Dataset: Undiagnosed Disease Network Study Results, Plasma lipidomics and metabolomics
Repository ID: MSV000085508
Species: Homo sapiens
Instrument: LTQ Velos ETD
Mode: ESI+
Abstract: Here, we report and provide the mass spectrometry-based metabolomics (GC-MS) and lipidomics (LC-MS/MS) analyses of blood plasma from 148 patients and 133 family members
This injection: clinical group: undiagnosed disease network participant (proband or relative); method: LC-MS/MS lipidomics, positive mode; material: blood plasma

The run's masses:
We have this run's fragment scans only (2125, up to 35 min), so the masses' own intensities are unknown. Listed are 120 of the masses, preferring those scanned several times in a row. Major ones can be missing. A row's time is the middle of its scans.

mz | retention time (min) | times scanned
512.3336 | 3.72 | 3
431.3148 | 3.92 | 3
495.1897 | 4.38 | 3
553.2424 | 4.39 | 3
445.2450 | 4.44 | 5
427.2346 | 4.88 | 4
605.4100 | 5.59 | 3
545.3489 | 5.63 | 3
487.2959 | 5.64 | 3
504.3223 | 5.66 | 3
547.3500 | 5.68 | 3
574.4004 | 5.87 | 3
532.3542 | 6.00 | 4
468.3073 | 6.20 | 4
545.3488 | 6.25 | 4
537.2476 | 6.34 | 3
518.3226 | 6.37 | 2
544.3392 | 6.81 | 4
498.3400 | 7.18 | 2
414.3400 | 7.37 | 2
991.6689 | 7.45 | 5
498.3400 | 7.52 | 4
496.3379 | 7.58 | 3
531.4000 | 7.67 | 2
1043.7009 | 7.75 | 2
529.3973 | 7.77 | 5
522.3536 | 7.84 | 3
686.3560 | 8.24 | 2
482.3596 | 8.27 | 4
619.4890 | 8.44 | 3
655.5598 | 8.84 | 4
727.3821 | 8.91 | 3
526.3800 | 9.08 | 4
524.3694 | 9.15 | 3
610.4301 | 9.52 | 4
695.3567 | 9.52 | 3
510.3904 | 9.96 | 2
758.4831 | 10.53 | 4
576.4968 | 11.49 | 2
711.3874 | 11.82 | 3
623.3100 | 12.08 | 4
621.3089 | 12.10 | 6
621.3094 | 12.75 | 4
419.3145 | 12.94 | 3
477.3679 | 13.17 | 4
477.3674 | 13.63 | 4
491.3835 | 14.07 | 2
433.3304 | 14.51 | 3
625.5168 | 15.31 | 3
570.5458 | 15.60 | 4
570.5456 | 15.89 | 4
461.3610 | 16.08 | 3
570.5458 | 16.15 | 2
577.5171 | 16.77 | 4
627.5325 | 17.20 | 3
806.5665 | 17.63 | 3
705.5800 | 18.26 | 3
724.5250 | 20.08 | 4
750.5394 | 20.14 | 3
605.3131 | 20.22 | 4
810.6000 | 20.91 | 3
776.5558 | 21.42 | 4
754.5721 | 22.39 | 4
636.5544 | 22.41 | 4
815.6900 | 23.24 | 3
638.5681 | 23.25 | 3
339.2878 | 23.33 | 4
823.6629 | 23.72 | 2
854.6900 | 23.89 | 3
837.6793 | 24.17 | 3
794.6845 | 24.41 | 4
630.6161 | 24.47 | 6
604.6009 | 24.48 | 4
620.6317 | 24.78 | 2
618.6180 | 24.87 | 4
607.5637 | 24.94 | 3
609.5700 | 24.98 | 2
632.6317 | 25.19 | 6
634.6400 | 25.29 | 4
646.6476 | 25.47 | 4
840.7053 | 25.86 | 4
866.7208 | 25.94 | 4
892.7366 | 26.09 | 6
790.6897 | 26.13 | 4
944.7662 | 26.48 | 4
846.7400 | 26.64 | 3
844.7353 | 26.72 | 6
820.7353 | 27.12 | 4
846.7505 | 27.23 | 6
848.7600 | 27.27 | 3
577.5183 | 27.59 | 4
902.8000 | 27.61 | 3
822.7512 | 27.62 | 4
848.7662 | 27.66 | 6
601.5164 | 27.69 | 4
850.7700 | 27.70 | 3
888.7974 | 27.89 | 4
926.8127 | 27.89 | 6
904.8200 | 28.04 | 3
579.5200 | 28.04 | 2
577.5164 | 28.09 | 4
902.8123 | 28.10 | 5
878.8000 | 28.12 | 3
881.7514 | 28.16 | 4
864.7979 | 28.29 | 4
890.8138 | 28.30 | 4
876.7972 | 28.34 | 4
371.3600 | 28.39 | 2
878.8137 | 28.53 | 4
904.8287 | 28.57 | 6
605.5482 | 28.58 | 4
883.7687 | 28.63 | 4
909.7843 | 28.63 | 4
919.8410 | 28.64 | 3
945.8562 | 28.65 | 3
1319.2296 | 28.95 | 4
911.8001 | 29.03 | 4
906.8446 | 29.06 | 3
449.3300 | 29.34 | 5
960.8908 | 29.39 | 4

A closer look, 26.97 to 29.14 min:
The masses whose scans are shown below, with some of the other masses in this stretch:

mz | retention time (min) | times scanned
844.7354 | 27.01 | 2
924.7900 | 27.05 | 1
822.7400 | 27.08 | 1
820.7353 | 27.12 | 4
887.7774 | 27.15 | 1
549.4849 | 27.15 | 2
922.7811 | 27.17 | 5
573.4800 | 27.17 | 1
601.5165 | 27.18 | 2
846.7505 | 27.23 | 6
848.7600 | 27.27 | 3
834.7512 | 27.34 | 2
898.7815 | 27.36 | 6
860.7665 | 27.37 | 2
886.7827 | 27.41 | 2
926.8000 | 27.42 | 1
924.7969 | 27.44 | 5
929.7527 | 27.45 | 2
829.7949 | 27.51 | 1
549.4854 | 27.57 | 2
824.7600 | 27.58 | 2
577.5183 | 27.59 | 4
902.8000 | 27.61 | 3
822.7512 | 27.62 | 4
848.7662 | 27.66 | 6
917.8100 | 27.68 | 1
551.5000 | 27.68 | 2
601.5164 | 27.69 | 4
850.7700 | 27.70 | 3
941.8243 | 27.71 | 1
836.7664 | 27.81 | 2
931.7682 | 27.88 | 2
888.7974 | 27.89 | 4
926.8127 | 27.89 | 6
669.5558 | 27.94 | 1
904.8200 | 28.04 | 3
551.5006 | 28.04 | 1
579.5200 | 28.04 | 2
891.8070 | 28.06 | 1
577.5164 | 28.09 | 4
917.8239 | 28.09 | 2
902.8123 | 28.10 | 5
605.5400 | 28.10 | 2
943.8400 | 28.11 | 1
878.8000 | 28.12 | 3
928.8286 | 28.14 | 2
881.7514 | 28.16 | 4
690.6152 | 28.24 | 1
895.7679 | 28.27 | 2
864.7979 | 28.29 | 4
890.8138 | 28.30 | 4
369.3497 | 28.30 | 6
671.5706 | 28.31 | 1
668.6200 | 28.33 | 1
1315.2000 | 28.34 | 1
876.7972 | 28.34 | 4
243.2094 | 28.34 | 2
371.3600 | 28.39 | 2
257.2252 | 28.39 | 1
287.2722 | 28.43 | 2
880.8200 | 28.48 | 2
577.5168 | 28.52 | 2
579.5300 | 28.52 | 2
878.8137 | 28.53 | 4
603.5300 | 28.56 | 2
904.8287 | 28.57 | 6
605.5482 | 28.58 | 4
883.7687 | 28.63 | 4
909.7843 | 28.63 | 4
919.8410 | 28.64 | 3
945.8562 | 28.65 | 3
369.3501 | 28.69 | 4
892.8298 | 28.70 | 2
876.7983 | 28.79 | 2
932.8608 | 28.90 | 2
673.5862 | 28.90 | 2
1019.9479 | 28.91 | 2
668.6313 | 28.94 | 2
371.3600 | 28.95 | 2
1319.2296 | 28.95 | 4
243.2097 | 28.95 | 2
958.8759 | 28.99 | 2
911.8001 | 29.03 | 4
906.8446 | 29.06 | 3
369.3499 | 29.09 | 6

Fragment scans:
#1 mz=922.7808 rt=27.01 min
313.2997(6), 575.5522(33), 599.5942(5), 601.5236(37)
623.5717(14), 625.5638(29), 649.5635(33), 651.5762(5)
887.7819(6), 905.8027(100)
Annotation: Composition C59H104NO6+; not identified further.

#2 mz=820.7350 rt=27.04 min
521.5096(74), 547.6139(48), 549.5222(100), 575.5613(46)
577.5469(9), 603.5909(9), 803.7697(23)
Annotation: Best ion formula, uncertain: C51H98NO6+. Class: Glycerolipids. This scan alone may not settle the call.

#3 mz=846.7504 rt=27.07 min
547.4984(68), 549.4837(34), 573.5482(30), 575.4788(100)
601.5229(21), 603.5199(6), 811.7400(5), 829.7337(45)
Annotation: Best ion formula, uncertain: C53H100NO6+.

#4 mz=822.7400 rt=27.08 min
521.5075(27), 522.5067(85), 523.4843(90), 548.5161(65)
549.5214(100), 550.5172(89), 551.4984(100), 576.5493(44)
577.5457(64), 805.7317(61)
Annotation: Best ion formula, uncertain: C51H98NO6+. The selected precursor is its M+2 isotope peak.

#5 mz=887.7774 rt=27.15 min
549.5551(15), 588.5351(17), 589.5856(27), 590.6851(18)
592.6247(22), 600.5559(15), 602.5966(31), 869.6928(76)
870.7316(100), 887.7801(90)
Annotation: Best ion formula, uncertain: C55H103N2O6+. Another ion of the same compound would help confirm this.

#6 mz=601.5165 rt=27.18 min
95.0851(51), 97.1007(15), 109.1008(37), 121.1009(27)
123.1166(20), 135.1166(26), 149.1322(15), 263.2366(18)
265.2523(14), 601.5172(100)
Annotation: Best ion formula, uncertain: C39H69O4+.

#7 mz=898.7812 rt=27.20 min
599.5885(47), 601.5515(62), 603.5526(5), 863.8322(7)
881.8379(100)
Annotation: Best ion formula, uncertain: C57H104NO6+. This scan alone may not settle the call.

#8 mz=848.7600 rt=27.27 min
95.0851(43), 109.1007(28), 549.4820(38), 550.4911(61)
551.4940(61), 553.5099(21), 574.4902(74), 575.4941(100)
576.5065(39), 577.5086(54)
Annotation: Composition C53H100NO6+; not identified further. The selected precursor is its M+2 isotope peak.

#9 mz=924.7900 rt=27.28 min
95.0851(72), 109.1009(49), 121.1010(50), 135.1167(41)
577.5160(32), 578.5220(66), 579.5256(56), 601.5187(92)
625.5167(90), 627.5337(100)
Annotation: Best ion formula, uncertain: C59H104NO6+.

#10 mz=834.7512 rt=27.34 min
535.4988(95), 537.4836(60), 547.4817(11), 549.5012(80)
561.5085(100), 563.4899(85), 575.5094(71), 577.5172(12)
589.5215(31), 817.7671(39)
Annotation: Assigned ions: 577.5172 C37H69O4+, 561.5085 C33H69O6+. Composition C52H100NO6+; not identified further.

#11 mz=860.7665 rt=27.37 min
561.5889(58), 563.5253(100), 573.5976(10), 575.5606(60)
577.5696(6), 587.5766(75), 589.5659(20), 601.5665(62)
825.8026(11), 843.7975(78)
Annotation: Assigned ions: 587.5766 C40H75O2+, 573.5976 C40H77O+. Best ion formula, uncertain: C54H102NO6+.

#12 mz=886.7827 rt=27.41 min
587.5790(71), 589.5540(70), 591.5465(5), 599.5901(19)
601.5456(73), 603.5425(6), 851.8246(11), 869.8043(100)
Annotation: Best ion formula, uncertain: C56H104NO6+. This scan alone may not settle the call.

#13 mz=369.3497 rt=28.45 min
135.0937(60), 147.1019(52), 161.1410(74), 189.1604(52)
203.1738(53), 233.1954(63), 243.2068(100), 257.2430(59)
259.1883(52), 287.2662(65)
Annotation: Best ion formula, uncertain: C27H45+. This scan alone may not settle the call. Some main peaks are unassigned, so the spectrum may be mixed.

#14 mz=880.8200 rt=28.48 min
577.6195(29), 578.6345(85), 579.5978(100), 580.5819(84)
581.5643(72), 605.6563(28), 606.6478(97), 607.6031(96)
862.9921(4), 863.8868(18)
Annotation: Best ion formula, uncertain: C55H108NO6+. The selected precursor is its M+2 isotope peak.

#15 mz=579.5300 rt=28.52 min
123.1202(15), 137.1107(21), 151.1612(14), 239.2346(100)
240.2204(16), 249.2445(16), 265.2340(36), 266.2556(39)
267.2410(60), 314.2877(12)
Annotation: Composition C37H71O4+; not identified further. This scan alone may not settle the call.

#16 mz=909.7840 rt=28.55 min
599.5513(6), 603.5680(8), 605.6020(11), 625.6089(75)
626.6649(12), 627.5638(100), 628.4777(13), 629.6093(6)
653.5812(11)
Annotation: Composition C57H106NaO6+; not identified further. This scan alone may not settle the call.

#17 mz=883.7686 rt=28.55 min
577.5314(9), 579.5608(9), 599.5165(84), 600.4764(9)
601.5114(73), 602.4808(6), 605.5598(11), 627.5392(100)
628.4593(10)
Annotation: Composition C55H104NaO6+; not identified further. This scan alone may not settle the call.

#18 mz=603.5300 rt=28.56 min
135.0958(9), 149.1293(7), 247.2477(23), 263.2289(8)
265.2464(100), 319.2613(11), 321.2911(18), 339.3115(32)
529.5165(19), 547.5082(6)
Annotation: Composition C39H71O4+; not identified further. This scan alone may not settle the call.

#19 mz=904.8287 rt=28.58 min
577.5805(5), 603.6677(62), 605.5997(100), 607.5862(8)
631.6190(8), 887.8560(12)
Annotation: Best ion formula, uncertain: C57H110NO6+.

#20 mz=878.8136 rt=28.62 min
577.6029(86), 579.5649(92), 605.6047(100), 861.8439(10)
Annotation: Best ion formula, uncertain: C55H108NO6+. This scan alone may not settle the call.

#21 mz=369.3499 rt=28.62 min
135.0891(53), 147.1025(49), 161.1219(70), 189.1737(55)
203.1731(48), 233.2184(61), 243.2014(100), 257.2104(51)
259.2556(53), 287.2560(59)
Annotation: Composition C27H45+; not identified further. This scan alone may not settle the call. Some main peaks are unassigned, so the spectrum may be mixed.

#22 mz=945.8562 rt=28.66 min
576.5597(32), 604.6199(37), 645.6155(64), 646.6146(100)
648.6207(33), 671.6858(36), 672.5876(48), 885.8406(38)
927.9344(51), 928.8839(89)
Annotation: Best ion formula, uncertain: C59H113N2O6+. Another ion of the same compound would help confirm this.

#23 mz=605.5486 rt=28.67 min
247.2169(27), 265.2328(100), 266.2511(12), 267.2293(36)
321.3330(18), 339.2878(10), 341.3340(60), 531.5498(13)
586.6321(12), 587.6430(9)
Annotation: Neutral losses: C2H2O3 to 531.5498. Best ion formula, uncertain: C39H73O4+.

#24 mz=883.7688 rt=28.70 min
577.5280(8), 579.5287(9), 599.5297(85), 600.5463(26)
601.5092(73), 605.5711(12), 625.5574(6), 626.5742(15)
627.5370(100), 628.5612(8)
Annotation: Composition C55H104NaO6+; not identified further. This scan alone may not settle the call.

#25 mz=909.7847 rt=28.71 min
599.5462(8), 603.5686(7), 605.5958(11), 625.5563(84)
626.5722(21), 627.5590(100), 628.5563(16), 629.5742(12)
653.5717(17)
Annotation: Composition C57H106NaO6+; not identified further. This scan alone may not settle the call.

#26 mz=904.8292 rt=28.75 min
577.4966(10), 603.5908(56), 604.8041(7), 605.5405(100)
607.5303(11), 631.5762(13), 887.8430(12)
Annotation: Best ion formula, uncertain: C57H110NO6+.

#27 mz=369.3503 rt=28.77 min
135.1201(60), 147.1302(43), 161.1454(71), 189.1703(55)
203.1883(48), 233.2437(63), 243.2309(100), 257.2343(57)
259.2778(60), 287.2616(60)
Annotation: Best ion formula, uncertain: C27H45+. This scan alone may not settle the call. Some main peaks are unassigned, so the spectrum may be mixed.

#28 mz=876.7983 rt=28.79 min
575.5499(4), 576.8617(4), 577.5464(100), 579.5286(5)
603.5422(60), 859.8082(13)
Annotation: Composition C55H106NO6+; not identified further. This scan alone may not settle the call.

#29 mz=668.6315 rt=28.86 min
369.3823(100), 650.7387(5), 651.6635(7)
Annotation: Composition C45H82NO2+; not identified further. This scan alone may not settle the call. Some main peaks are unassigned, so the spectrum may be mixed.

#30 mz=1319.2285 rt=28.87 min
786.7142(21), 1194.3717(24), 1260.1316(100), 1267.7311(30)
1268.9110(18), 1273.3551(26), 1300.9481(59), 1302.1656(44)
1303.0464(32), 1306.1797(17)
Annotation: Composition C90H160NO4+; not identified further. Another ion of the same compound would help confirm this. Some main peaks are unassigned, so the spectrum may be mixed.

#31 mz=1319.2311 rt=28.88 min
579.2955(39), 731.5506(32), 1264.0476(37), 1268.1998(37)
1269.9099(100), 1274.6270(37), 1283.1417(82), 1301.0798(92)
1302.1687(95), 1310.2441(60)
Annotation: Composition C90H160NO4+; not identified further. Another ion of the same compound would help confirm this. Some main peaks are unassigned, so the spectrum may be mixed.

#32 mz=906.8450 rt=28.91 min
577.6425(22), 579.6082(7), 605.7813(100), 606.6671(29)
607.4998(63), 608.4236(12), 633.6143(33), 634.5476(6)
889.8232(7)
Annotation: Best ion formula, uncertain: C57H112NO6+.

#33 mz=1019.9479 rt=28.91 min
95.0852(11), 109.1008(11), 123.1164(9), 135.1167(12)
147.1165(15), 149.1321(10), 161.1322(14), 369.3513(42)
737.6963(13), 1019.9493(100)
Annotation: Ion C72H123O2+, likely [M+H]+ of C72H122O2; structure open. This scan alone may not settle the call.
Possible structures for C72H122O2 [M+H]+ (probability):
- CC(C)CCCC(C)C1CCC2C3CC=C4CC(CCCCCCCCC=CCCCCCCCC(=O)OC5CCC6(C)C(=CCC7C6CCC6(C)C(C(C)CCCC(C)C)CCC76)C5)CCC4(C)C3CCC12C (0.25)
- other (0.75)

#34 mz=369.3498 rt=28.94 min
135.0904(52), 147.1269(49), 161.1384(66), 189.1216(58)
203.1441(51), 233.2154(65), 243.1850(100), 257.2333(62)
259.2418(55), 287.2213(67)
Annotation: Best ion formula, uncertain: C27H45+. This scan alone may not settle the call. Some main peaks are unassigned, so the spectrum may be mixed.

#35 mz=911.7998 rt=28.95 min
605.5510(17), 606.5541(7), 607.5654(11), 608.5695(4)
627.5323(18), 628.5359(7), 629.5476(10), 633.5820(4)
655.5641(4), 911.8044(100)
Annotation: Ion C57H108NaO6+, likely [M+Na]+ of C57H108O6; structure open. Class: Glycerolipids.

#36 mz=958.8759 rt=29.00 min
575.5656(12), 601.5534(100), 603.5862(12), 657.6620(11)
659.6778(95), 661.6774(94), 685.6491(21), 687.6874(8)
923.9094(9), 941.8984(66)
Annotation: Fragments: 685.6491 C46H85O3+, 601.5534 C40H73O3+. Ion C61H116NO6+, likely [M+NH4]+ of C61H112O6; structure open.

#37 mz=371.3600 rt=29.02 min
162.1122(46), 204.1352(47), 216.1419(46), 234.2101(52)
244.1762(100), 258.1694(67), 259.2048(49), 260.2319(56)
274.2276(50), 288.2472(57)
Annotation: Low-mass fragments fit 162.1122 C7H16NO3+. Formula: undetermined. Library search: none.

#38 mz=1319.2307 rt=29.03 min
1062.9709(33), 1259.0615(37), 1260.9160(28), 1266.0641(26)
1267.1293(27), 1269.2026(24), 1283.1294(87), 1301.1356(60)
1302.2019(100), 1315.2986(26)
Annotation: Best ion formula, uncertain: C90H160NO4+. Another ion of the same compound would help confirm this.

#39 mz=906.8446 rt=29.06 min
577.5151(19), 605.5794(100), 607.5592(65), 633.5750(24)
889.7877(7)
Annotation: Elutes with scan 35, and together they fit one molecule, C57H108O6, as [M+Na]+ there and [M+NH4]+ here. So this ion is probably C57H112NO6+.

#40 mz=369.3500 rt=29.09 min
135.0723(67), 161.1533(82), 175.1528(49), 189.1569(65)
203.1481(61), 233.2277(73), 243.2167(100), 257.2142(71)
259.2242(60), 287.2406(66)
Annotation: Best ion formula, uncertain: C27H45+. This scan alone may not settle the call. Some main peaks are unassigned, so the spectrum may be mixed.

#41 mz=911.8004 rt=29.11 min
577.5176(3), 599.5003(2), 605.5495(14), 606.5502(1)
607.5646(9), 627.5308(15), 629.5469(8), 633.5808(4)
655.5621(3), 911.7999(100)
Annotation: Ion C57H108NaO6+, likely [M+Na]+ of C57H108O6; structure open. Class: Glycerolipids.

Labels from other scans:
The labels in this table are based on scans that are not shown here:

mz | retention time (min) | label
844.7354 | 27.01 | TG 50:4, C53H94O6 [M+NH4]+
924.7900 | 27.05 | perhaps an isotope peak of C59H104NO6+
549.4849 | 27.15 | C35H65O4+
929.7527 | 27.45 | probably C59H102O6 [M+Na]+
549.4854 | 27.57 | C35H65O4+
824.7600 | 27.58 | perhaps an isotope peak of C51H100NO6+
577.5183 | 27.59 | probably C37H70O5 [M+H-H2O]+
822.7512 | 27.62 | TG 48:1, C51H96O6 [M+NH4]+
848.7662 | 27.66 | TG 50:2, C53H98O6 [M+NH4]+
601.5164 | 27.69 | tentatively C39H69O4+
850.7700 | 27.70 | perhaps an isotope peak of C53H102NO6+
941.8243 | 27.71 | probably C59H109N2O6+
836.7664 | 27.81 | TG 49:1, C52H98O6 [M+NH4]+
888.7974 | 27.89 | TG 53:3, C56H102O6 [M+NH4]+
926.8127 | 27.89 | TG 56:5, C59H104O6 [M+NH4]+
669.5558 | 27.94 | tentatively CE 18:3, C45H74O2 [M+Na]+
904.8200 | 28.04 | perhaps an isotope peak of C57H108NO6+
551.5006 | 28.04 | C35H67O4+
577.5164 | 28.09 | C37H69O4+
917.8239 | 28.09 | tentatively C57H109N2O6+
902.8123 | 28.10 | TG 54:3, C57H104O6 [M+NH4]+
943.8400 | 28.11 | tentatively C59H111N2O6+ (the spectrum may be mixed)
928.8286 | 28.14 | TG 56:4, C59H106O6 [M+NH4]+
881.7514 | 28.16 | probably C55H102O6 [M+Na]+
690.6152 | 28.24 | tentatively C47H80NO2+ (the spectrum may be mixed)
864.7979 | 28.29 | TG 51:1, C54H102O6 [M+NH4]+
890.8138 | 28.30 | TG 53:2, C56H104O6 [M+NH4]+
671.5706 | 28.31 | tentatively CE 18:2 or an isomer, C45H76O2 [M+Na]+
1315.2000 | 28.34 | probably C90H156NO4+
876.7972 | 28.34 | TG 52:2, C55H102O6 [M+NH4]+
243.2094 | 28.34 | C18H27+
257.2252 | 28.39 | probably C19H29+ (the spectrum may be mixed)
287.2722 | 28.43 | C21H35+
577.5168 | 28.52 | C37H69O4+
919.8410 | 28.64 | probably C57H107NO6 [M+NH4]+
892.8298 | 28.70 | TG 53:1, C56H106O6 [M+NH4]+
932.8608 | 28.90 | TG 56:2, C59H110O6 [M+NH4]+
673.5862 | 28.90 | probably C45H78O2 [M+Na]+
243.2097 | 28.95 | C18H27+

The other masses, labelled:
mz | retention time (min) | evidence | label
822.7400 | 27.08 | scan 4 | perhaps an isotope peak of C51H98NO6+
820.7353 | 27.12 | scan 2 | tentatively C51H98NO6+
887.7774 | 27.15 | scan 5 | tentatively C55H103N2O6+
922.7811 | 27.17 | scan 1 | probably C59H104NO6+
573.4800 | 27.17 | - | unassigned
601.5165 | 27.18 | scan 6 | tentatively C39H69O4+
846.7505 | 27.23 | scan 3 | tentatively C53H100NO6+
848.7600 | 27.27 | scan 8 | perhaps an isotope peak of C53H100NO6+
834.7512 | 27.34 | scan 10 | probably C52H100NO6+
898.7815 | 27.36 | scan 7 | tentatively C57H104NO6+
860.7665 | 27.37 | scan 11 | tentatively C54H102NO6+
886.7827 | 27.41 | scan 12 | tentatively C56H104NO6+
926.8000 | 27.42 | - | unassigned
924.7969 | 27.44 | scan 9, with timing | probably [M+NH4]+ of the molecule that gives 929.7527 (C59H102O6)
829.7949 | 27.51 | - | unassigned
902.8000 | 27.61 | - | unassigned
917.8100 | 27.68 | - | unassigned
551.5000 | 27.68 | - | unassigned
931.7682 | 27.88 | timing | probably [M+Na]+ of the molecule that gives 926.8127 (TG 56:5)
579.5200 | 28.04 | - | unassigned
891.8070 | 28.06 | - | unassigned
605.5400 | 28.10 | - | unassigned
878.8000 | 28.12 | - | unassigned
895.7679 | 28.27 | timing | probably [M+Na]+ of the molecule that gives 890.8138 (TG 53:2)
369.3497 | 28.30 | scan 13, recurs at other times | tentatively C27H45+ (the spectrum may be mixed) (perhaps background, or a peak's tail)
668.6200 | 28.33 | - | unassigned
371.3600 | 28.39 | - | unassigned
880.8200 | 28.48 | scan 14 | perhaps an isotope peak of C55H108NO6+
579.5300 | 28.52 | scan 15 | probably C37H71O4+
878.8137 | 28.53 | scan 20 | tentatively C55H108NO6+
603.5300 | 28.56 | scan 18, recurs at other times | probably C39H71O4+ (perhaps background, or a peak's tail)
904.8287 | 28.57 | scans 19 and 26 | tentatively C57H110NO6+
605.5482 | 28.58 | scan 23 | tentatively C39H73O4+
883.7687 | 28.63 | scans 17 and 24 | probably C55H104NaO6+
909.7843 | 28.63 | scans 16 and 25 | probably C57H106NaO6+
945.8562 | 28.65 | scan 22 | tentatively C59H113N2O6+
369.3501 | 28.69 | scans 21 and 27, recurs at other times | probably C27H45+ (the spectrum may be mixed) (perhaps background, or a peak's tail)
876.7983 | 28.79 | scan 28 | probably C55H106NO6+
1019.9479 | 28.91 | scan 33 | probably C72H122O2 [M+H]+
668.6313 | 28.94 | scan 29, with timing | probably [M+NH4]+ of the molecule that gives 673.5862 (C45H78O2)
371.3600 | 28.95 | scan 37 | unassigned
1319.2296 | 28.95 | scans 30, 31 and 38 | probably C90H160NO4+ (the spectrum may be mixed)
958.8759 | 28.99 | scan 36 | probably C61H112O6 [M+NH4]+
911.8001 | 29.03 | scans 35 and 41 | probably C57H108O6 [M+Na]+
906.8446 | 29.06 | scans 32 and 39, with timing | probably [M+NH4]+ of the molecule that gives 911.8001 (C57H108O6)
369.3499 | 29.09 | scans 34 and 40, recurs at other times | tentatively C27H45+ (the spectrum may be mixed) (perhaps background, or a peak's tail)

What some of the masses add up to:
- At 27.45 min, 2 masses probably come from one molecule, C59H102O6: 929.7527 [M+Na]+ and 924.7969 [M+NH4]+.
- At 27.89 min, 2 masses probably come from one molecule, TG 56:5 (C59H104O6): 926.8127 [M+NH4]+ and 931.7682 [M+Na]+.
- At 28.30 min, 2 masses probably come from one molecule, TG 53:2 (C56H104O6): 890.8138 [M+NH4]+ and 895.7679 [M+Na]+.
- At 28.90 min, 2 masses probably come from one molecule, C45H78O2: 673.5862 [M+Na]+ and 668.6313 [M+NH4]+.
- At 29.03 min, 2 masses probably come from one molecule, C57H108O6: 911.8001 [M+Na]+ and 906.8446 [M+NH4]+.